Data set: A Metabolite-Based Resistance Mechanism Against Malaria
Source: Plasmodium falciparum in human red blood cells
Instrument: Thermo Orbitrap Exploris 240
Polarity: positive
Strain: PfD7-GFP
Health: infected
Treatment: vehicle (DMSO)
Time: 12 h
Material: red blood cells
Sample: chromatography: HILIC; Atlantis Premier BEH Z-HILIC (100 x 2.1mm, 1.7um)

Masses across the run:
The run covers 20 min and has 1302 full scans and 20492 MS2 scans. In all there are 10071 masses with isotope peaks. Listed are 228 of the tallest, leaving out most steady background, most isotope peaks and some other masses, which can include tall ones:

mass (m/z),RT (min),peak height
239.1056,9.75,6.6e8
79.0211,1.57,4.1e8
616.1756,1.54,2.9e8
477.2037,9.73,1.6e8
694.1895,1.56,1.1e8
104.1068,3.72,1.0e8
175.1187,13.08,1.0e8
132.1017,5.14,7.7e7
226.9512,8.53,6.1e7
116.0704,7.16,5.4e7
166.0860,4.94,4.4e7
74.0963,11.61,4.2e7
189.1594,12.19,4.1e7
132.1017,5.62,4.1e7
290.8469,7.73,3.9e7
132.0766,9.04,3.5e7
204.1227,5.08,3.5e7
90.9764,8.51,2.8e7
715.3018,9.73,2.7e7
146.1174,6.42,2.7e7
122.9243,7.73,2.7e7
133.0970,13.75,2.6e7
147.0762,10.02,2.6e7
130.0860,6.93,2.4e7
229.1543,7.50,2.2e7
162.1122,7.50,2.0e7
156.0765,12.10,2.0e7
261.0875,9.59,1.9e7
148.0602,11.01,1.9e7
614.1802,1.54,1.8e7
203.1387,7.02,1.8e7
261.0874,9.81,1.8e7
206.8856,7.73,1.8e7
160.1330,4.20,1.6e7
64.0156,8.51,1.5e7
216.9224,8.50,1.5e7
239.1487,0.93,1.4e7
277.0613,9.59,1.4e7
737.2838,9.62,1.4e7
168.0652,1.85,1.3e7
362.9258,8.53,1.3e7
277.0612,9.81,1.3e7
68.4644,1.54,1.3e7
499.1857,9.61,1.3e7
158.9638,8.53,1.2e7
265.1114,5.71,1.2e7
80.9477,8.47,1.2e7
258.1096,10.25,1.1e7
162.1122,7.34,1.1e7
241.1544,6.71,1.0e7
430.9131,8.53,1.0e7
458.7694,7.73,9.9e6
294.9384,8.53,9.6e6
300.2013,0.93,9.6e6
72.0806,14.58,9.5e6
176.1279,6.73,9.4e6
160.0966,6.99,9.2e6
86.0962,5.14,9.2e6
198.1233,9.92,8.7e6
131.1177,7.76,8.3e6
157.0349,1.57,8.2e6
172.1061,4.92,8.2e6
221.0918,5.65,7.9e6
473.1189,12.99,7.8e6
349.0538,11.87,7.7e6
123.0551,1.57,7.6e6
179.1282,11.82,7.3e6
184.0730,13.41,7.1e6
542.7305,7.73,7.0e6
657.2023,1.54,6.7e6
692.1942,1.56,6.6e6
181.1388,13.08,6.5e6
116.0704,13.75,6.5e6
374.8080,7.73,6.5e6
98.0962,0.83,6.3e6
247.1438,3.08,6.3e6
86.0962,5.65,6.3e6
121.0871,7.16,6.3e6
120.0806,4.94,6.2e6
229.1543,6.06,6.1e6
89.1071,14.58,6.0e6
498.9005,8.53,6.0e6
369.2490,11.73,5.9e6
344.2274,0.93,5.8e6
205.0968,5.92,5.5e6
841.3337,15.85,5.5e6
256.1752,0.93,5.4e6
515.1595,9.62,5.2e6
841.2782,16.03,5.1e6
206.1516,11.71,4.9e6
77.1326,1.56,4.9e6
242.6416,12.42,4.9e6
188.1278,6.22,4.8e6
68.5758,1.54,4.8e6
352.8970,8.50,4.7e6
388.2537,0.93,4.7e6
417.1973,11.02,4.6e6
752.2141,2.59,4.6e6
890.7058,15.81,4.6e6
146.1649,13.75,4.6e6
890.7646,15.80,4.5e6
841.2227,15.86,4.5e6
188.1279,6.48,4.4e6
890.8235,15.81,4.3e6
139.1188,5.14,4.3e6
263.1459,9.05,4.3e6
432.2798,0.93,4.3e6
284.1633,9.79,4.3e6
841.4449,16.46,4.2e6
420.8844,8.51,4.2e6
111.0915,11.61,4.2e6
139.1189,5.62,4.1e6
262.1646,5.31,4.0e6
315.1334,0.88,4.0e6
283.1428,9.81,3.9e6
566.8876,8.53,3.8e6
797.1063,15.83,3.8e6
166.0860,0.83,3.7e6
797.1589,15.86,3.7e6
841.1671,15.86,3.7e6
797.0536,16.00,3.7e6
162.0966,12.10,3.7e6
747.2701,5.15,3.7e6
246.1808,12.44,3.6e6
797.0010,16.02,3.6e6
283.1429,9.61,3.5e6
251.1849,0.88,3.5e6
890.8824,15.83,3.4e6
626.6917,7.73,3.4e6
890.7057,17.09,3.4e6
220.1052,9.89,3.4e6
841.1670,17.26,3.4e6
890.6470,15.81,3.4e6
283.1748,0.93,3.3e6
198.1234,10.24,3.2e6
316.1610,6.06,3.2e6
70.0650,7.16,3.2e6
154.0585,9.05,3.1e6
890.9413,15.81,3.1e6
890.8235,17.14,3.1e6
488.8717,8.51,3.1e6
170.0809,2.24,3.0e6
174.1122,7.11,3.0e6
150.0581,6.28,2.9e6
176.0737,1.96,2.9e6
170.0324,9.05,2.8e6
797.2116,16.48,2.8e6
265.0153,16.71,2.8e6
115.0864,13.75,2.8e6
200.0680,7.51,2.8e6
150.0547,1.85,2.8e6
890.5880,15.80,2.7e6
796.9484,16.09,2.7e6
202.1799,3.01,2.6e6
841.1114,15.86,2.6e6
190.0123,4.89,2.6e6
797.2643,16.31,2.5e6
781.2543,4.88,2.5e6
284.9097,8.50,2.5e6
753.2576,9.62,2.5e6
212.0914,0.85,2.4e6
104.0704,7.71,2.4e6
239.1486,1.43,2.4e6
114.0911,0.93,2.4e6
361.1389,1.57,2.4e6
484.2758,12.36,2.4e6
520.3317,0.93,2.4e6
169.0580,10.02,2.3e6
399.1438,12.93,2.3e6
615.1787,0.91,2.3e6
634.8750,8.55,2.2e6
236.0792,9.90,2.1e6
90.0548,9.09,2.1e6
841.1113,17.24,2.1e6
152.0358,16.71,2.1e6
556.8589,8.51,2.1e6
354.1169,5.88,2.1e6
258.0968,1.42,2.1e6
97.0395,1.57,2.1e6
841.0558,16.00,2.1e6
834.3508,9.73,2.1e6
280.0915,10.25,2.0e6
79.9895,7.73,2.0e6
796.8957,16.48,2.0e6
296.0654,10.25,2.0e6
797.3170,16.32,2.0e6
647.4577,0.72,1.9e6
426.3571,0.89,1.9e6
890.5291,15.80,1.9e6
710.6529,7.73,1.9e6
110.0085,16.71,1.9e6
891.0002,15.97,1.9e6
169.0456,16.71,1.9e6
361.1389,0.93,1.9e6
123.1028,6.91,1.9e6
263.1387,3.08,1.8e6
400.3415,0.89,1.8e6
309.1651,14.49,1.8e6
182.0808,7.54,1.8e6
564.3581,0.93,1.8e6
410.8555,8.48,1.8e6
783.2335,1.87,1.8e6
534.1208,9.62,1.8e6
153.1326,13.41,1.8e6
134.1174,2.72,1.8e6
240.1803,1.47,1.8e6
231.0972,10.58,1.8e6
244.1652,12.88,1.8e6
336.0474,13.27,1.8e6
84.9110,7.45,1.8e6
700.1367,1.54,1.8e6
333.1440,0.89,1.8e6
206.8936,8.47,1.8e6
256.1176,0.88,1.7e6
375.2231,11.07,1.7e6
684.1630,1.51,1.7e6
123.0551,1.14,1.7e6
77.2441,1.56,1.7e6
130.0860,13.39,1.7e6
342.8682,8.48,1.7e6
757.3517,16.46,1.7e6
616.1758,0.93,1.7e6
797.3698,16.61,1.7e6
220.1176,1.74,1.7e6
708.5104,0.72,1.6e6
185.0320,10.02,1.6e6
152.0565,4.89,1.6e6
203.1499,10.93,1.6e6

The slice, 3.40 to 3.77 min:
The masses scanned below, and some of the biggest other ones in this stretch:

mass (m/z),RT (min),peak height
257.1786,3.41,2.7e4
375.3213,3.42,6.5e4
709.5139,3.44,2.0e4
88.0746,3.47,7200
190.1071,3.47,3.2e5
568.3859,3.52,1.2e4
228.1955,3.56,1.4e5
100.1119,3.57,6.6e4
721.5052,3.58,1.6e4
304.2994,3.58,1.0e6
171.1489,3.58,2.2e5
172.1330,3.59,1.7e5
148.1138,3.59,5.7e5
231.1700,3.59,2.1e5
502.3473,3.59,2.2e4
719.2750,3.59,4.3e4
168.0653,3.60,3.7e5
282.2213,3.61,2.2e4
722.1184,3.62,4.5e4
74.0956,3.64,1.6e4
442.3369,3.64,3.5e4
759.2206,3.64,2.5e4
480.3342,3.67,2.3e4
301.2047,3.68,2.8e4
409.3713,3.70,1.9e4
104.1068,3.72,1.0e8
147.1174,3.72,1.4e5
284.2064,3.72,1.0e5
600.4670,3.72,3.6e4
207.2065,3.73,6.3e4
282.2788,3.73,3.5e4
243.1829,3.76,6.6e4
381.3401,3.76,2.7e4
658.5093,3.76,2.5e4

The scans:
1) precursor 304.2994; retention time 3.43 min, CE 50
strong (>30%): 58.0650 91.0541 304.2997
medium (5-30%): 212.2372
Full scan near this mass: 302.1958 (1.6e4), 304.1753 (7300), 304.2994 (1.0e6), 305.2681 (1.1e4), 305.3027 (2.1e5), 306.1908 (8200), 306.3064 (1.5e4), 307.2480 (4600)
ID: [M]+ of C21H38N: Benzododecinium, CCCCCCCCCCCC[N+](C)(C)Cc1ccccc1, or an isomer much like it.
Annotated peaks:
  58.0650 C3H8N+
  91.0541 C7H7+
  212.2372 C14H30N+ loss of C7H8
  304.2997 C21H38N+ precursor

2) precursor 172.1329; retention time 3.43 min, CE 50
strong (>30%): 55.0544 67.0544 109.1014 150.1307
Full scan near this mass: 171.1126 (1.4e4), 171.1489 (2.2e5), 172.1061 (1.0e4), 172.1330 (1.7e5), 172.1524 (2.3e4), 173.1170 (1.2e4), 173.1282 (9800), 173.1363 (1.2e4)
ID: The ion is C9H18NO2+.
Annotated peaks:
  55.0544 C4H7+
  67.0544 C5H7+
  109.1014 C8H13+ loss of CH5NO2

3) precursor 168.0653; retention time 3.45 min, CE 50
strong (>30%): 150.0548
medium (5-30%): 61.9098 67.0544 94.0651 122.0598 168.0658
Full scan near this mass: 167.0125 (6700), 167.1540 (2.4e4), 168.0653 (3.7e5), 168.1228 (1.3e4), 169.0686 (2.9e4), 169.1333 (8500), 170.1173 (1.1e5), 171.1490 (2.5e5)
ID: C8H10NO3+; most likely C8H9NO3 as [M+H]+. No structure assigned.
Candidates for C8H9NO3 [M+H]+, with the chance of each:
  Pyridoxal, Cc1ncc(CO)c(C=O)c1O (0.15)
  none of these (0.85)
Annotated peaks:
  67.0544 C5H7+
  94.0651 C6H8N+ loss of C2H2O3
  122.0598 C7H8NO+ loss of CH2O2
  150.0548 C8H8NO2+ loss of H2O
  168.0658 C8H10NO3+ precursor

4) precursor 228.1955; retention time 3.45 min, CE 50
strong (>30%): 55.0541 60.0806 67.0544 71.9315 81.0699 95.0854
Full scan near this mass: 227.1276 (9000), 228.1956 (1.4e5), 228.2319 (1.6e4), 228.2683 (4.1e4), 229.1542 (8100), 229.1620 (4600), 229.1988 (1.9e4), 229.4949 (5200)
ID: The ion is C13H26NO2+.
Annotated peaks:
  55.0541 C4H7+
  67.0544 C5H7+
  81.0699 C6H9+
  95.0854 C7H11+

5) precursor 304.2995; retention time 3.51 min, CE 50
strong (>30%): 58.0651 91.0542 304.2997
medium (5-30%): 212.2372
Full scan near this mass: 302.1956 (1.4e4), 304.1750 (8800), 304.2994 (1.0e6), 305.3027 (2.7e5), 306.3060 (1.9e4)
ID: [M]+ of C21H38N: Benzododecinium, CCCCCCCCCCCC[N+](C)(C)Cc1ccccc1, or an isomer much like it. Class: Benzene and substituted derivatives.
Annotated peaks:
  58.0651 C3H8N+
  91.0542 C7H7+
  212.2372 C14H30N+ loss of C7H8
  304.2997 C21H38N+ precursor

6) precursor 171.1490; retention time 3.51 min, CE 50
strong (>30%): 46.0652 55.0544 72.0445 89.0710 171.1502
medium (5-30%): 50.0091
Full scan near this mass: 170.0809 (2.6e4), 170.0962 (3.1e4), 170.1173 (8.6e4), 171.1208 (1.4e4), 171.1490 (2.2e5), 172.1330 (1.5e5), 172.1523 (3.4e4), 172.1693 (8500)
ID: [M+H]+ of C9H18N2O: 3-Cyclohexyl-1,1-dimethylurea, CN(C)C(=O)NC1CCCCC1.
Candidates for C9H18N2O [M+H]+, with the chance of each:
  3-Cyclohexyl-1,1-dimethylurea, CN(C)C(=O)NC1CCCCC1 (0.91)
  none of these (0.09)
Annotated peaks:
  46.0652 C2H8N+
  55.0544 C4H7+
  72.0445 C3H6NO+ loss of C6H13N
  89.0710 C3H9N2O+ loss of C6H10
  171.1502 C9H19N2O+ precursor

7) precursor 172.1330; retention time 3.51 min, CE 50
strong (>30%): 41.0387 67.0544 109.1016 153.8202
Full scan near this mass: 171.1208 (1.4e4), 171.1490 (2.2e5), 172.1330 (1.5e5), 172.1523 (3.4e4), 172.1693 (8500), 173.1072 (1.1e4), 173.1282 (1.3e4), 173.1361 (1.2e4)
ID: The ion is C9H18NO2+.
Annotated peaks:
  41.0387 C3H5+
  67.0544 C5H7+
  109.1016 C8H13+ loss of CH5NO2

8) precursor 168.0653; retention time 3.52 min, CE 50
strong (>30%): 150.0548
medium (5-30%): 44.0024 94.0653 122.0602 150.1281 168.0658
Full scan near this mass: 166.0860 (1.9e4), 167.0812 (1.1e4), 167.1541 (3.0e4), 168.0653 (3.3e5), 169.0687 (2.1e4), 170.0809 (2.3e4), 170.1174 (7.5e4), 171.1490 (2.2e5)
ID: C8H10NO3+; most likely C8H9NO3 as [M+H]+. No structure assigned.
Candidates for C8H9NO3 [M+H]+, with the chance of each:
  Pyridoxal, Cc1ncc(CO)c(C=O)c1O (0.15)
  none of these (0.85)
Annotated peaks:
  94.0653 C6H8N+ loss of C2H2O3
  122.0602 C7H8NO+ loss of CH2O2
  150.0548 C8H8NO2+ loss of H2O
  168.0658 C8H10NO3+ precursor

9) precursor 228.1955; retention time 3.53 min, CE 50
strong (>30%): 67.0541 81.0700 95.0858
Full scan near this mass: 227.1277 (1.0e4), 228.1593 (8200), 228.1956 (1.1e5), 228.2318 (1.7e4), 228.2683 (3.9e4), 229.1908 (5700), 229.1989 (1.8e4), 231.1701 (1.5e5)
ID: The ion is C13H26NO2+.
Annotated peaks:
  67.0541 C5H7+
  81.0700 C6H9+
  95.0858 C7H11+

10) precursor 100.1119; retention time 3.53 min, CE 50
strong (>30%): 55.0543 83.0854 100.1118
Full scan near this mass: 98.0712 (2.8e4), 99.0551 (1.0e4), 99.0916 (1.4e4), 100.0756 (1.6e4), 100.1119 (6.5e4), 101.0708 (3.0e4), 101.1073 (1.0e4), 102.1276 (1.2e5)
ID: The ion is C6H14N+.
Annotated peaks:
  55.0543 C4H7+ loss of C2H7N
  83.0854 C6H11+ loss of NH3
  100.1118 C6H14N+ precursor

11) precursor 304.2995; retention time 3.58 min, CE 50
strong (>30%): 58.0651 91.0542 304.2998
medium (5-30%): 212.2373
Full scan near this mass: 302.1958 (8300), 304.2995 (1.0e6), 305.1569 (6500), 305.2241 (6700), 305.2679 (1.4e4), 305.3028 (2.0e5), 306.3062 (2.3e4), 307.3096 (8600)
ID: [M]+ of C21H38N: Benzododecinium, CCCCCCCCCCCC[N+](C)(C)Cc1ccccc1, or an isomer much like it.
Annotated peaks:
  58.0651 C3H8N+
  91.0542 C7H7+
  212.2373 C14H30N+ loss of C7H8
  304.2998 C21H38N+ precursor

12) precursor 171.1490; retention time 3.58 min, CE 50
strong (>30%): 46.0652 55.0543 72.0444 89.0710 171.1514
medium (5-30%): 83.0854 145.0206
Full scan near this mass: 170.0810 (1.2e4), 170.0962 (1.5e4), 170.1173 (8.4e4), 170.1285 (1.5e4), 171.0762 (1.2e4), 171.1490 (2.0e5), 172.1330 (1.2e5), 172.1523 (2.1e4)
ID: [M+H]+ of C9H18N2O: 3-Cyclohexyl-1,1-dimethylurea, CN(C)C(=O)NC1CCCCC1.
Candidates for C9H18N2O [M+H]+, with the chance of each:
  3-Cyclohexyl-1,1-dimethylurea, CN(C)C(=O)NC1CCCCC1 (0.92)
  none of these (0.08)
Annotated peaks:
  46.0652 C2H8N+
  55.0543 C4H7+
  72.0444 C3H6NO+ loss of C6H13N
  83.0854 C6H11+ from *C1CCCCC1
  89.0710 C3H9N2O+ loss of C6H10

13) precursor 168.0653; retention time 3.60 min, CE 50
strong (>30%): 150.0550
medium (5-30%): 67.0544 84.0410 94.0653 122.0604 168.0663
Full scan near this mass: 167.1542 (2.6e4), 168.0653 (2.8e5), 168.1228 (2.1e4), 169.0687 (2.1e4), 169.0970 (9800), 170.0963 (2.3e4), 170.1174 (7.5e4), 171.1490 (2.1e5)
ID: C8H10NO3+; most likely C8H9NO3 as [M+H]+. No structure assigned.
Candidates for C8H9NO3 [M+H]+, with the chance of each:
  Pyridoxal, Cc1ncc(CO)c(C=O)c1O (0.15)
  none of these (0.85)
Annotated peaks:
  67.0544 C5H7+
  94.0653 C6H8N+ loss of C2H2O3
  122.0604 C7H8NO+ loss of CH2O2
  150.0550 C8H8NO2+ loss of H2O
  168.0663 C8H10NO3+ precursor

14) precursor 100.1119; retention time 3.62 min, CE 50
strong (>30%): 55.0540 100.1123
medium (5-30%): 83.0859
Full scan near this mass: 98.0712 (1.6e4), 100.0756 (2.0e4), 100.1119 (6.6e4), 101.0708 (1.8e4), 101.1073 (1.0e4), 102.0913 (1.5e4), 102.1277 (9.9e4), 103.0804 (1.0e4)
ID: The ion is C6H14N+.
Annotated peaks:
  55.0540 C4H7+ loss of C2H7N
  83.0859 C6H11+ loss of NH3
  100.1123 C6H14N+ precursor

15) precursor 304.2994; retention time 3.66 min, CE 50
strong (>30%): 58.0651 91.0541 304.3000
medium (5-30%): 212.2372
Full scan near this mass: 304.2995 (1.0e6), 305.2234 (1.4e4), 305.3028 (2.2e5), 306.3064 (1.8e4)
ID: [M]+ of C21H38N: Benzododecinium, CCCCCCCCCCCC[N+](C)(C)Cc1ccccc1, or an isomer much like it.
Annotated peaks:
  58.0651 C3H8N+
  91.0541 C7H7+
  212.2372 C14H30N+ loss of C7H8
  304.3000 C21H38N+ precursor

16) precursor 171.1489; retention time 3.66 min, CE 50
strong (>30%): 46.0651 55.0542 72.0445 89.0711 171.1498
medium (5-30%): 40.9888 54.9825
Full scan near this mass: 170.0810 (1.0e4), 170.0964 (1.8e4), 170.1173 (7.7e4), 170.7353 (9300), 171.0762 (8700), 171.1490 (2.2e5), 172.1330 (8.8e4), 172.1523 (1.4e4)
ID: [M+H]+ of C9H18N2O: 3-Cyclohexyl-1,1-dimethylurea, CN(C)C(=O)NC1CCCCC1. Class: Organic carbonic acids and derivatives.
Candidates for C9H18N2O [M+H]+, with the chance of each:
  3-Cyclohexyl-1,1-dimethylurea, CN(C)C(=O)NC1CCCCC1 (0.90)
  none of these (0.10)
Annotated peaks:
  46.0651 C2H8N+
  55.0542 C4H7+
  72.0445 C3H6NO+ loss of C6H13N
  89.0711 C3H9N2O+ loss of C6H10
  171.1498 C9H19N2O+ precursor

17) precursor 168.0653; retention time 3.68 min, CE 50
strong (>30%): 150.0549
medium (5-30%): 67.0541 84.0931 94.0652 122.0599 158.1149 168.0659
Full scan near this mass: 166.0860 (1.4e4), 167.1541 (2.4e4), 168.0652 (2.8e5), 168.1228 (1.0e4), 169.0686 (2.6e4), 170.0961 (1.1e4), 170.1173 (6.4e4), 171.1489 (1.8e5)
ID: C8H10NO3+; most likely C8H9NO3 as [M+H]+. No structure assigned.
Candidates for C8H9NO3 [M+H]+, with the chance of each:
  Pyridoxal, Cc1ncc(CO)c(C=O)c1O (0.15)
  none of these (0.85)
Annotated peaks:
  67.0541 C5H7+
  94.0652 C6H8N+ loss of C2H2O3
  122.0599 C7H8NO+ loss of CH2O2
  150.0549 C8H8NO2+ loss of H2O
  168.0659 C8H10NO3+ precursor

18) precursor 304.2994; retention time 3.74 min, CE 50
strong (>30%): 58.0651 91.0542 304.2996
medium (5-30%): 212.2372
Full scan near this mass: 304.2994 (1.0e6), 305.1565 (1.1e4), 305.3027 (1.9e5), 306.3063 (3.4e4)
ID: The ion is C21H38N+. Class: Benzene and substituted derivatives.
Annotated peaks:
  58.0651 C3H8N+
  91.0542 C7H7+
  212.2372 C14H30N+ loss of C7H8
  304.2996 C21H38N+ precursor

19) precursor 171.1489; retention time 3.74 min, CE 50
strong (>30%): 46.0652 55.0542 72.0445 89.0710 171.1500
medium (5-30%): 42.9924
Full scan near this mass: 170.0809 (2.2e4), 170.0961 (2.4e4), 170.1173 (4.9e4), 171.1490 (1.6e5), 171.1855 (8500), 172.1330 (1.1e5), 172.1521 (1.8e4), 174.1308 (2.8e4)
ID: C9H19N2O+; most likely C9H18N2O as [M+H]+. No structure assigned.
Candidates for C9H18N2O [M+H]+, with the chance of each:
  3-Cyclohexyl-1,1-dimethylurea, CN(C)C(=O)NC1CCCCC1 (0.19)
  none of these (0.81)
Annotated peaks:
  46.0652 C2H8N+
  55.0542 C4H7+
  72.0445 C3H6NO+ loss of C6H13N
  89.0710 C3H9N2O+ loss of C6H10
  171.1500 C9H19N2O+ precursor

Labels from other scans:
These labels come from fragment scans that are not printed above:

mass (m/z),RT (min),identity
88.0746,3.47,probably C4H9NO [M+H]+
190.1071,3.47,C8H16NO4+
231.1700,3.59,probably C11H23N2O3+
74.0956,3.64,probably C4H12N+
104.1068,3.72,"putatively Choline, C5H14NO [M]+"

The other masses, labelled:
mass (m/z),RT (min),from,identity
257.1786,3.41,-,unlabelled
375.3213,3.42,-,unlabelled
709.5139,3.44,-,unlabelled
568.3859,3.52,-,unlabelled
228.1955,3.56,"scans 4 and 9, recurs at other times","C13H26NO2+ (perhaps background, or a peak's tail)"
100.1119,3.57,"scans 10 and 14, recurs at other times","C6H14N+ (perhaps background, or a peak's tail)"
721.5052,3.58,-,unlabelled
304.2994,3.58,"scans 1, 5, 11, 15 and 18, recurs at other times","Benzododecinium or an isomer, C21H38N [M]+, usually a lab contaminant (perhaps background, or a peak's tail)"
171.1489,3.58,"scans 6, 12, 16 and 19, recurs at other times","3-Cyclohexyl-1,1-dimethylurea, C9H18N2O [M+H]+ (perhaps background, or a peak's tail)"
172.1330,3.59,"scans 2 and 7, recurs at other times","C9H18NO2+ (perhaps background, or a peak's tail)"
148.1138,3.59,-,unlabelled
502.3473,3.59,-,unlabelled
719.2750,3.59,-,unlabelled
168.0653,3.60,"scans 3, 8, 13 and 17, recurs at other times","probably C8H9NO3 [M+H]+ (perhaps background, or a peak's tail)"
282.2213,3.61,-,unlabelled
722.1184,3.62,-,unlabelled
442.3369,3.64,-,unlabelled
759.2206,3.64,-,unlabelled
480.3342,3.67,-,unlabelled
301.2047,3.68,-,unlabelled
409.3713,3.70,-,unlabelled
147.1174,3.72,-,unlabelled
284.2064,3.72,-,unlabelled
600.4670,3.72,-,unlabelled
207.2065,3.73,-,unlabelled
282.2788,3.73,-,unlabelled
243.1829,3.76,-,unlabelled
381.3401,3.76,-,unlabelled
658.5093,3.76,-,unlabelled